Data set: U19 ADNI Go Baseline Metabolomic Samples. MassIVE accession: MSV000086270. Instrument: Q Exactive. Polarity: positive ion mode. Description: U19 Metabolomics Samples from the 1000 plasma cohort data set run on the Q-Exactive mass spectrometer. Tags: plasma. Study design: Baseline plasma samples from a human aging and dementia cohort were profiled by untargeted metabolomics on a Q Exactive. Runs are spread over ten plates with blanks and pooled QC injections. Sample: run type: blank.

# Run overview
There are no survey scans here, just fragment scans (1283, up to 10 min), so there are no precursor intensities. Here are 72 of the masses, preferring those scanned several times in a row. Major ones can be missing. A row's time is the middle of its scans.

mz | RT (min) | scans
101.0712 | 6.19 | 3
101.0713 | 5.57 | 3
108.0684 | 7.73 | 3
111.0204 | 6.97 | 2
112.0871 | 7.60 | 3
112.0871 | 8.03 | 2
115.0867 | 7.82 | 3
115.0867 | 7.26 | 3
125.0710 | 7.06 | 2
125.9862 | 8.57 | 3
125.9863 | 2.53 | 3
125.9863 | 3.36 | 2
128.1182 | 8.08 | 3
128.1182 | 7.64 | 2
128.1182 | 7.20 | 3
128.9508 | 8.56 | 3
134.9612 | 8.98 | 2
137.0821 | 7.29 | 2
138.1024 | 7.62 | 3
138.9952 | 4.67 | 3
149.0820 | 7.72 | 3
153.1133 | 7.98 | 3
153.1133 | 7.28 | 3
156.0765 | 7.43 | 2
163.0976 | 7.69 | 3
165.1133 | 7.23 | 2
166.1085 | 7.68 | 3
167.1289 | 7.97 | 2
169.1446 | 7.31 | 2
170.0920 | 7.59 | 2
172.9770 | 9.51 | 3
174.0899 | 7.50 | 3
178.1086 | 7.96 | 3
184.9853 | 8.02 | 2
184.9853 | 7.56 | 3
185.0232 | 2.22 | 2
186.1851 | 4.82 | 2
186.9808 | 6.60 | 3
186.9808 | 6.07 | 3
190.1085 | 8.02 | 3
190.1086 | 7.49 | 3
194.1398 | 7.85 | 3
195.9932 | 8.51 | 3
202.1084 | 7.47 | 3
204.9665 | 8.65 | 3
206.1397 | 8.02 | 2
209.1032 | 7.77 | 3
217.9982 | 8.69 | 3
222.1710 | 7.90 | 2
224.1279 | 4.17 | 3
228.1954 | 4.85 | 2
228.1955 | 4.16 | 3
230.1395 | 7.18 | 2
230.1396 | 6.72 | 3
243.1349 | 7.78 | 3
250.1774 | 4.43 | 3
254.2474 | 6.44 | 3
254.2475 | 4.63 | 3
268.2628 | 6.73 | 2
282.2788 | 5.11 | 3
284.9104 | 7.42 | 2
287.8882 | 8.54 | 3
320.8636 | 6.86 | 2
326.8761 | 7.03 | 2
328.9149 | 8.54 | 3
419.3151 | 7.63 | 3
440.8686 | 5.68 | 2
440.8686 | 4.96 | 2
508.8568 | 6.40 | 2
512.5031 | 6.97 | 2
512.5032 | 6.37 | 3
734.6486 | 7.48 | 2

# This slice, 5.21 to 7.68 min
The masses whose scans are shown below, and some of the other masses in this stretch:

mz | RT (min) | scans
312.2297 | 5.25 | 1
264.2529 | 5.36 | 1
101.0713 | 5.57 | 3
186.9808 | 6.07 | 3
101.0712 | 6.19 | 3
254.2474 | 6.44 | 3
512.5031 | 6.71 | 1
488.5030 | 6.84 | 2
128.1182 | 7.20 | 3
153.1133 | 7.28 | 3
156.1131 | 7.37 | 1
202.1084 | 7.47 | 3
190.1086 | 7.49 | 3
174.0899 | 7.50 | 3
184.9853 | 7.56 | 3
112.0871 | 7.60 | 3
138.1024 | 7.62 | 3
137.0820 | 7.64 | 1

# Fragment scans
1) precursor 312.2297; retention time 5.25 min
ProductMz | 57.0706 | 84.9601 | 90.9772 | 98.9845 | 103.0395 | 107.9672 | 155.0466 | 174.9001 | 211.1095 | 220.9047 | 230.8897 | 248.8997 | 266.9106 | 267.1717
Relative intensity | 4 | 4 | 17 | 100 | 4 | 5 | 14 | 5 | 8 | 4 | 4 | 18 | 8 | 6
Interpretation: Ion formula C16H35KNO2+; adduct and structure open. Another ion of the same compound would help confirm this. Estimated probability 0.95.
Fragment ions:
  267.1717 C14H28KO2+ (C2H7N lost)
  211.1095 C10H20KO2+
  155.0466 C6H12KO2+
  98.9845 C2H4KO2+

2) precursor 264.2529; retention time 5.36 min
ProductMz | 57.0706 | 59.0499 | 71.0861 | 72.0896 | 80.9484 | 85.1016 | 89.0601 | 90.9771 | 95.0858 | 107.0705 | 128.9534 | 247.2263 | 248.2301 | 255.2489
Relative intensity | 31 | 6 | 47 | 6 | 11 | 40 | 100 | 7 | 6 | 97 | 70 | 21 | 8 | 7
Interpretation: C14H34NO3+; most likely C14H30O3 as [M+NH4]+. No structure assigned. Estimated probability 0.97. Likely class: Organooxygen compounds.
Fragment ions:
  247.2263 C14H31O3+ (NH3 lost)
  107.0705 C4H11O3+
  95.0858 C7H11+
  85.1016 C6H13+
  71.0861 C5H11+
  59.0499 C3H7O+
  57.0706 C4H9+
Structure candidates for C14H30O3 [M+NH4]+, most likely first:
  40% 2-(2-decoxyethoxy)ethanol, CCCCCCCCCCOCCOCCO
  9% 2-[2-(8-methylnonoxy)ethoxy]ethanol, CC(C)CCCCCCCOCCOCCO
  4% 2-[2-(7-methylnonoxy)ethoxy]ethanol, CCC(C)CCCCCCOCCOCCO
  3% 2-[2-(3-methylnonoxy)ethoxy]ethanol, CCCCCCC(C)CCOCCOCCO
  44% something else

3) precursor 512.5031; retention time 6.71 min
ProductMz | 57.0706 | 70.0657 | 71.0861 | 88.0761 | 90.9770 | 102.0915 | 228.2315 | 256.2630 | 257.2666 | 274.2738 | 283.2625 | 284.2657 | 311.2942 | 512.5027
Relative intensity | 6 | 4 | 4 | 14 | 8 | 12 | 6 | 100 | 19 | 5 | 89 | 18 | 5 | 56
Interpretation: Ion formula C32H66NO3+; adduct and structure open. Estimated probability 0.99.
Fragment ions:
  512.5027 C32H66NO3+ precursor
  311.2942 C20H39O2+
  274.2738 C16H36NO2+
  256.2630 C16H34NO+
  102.0915 C5H12NO+
  88.0761 C4H10NO+
  70.0657 C4H8N+
  57.0706 C4H9+

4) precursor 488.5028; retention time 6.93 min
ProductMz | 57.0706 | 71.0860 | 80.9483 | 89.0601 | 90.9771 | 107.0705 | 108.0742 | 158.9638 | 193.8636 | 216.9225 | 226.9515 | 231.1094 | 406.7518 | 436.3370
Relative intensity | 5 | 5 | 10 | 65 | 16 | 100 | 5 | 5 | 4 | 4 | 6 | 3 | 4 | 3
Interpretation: C30H66NO3+; most likely C30H62O3 as [M+NH4]+. No structure assigned. Estimated probability 0.92.
Fragment ions:
  107.0705 C4H11O3+
  71.0860 C5H11+
  57.0706 C4H9+
Structure candidates for C30H62O3 [M+NH4]+, most likely first:
  16% CCCCCCCCCCCCCCCCCCCCCCCCCCOCCOCCO (in silico)
  84% something else

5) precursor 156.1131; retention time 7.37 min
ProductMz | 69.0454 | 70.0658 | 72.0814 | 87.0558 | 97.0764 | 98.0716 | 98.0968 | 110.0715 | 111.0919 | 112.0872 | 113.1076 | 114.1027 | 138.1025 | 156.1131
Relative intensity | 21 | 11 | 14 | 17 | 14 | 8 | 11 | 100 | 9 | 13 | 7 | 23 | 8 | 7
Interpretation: Ion formula C7H14N3O+; adduct and structure open. Estimated probability 0.99.
Fragment ions:
  156.1131 C7H14N3O+ precursor
  138.1025 C7H12N3+ (H2O lost)
  114.1027 C5H12N3+ (C2H2O lost)
  113.1076 C6H13N2+ (HNCO lost)
  112.0872 C5H10N3+ (C2H4O lost)
  111.0919 C6H11N2+ (CH3NO lost)
  110.0715 C5H8N3+ (C2H6O lost)
  98.0968 C6H12N+ (CH2N2O lost)
  98.0716 C4H8N3+ (C3H6O lost)
  97.0764 C5H9N2+ (C2H5NO lost)
  87.0558 C3H7N2O+ (C4H7N lost)
  72.0814 C4H10N+ (C3H4N2O lost)
  70.0658 C4H8N+ (C3H6N2O lost)
  69.0454 C3H5N2+ (C4H9NO lost)

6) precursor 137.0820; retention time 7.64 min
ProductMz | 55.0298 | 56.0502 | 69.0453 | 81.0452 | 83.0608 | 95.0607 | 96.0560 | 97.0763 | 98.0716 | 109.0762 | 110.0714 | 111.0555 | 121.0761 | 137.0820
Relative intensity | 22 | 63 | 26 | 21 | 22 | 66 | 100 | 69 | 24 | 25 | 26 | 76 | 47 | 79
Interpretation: Ion formula C6H9N4+; adduct and structure open. Estimated probability 0.96.
Fragment ions:
  137.0820 C6H9N4+ precursor
  110.0714 C5H8N3+ (HCN lost)
  98.0716 C4H8N3+ (C2HN lost)
  97.0763 C5H9N2+ (CN2 lost)
  96.0560 C4H6N3+ (C2H3N lost)
  95.0607 C5H7N2+ (CH2N2 lost)
  83.0608 C4H7N2+ (C2H2N2 lost)
  81.0452 C4H5N2+ (C2H4N2 lost)
  69.0453 C3H5N2+ (C3H4N2 lost)
  56.0502 C3H6N+ (C3H3N3 lost)
  55.0298 C2H3N2+ (C4H6N2 lost)

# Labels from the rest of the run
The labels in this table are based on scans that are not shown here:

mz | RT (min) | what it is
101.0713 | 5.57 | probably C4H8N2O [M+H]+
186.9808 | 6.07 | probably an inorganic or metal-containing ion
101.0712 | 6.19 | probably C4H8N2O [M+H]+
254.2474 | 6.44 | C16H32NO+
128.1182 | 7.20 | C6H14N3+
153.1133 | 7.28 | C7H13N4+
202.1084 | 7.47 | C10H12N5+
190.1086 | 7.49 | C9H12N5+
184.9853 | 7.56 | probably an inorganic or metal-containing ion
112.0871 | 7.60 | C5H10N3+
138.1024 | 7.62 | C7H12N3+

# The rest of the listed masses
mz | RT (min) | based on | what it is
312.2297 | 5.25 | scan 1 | probably C16H35KNO2+
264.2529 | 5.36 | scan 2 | probably C14H30O3 [M+NH4]+
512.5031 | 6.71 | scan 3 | C32H66NO3+
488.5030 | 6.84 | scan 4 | probably C30H62O3 [M+NH4]+
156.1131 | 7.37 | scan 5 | C7H14N3O+
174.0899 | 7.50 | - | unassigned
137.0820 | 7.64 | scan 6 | C6H9N4+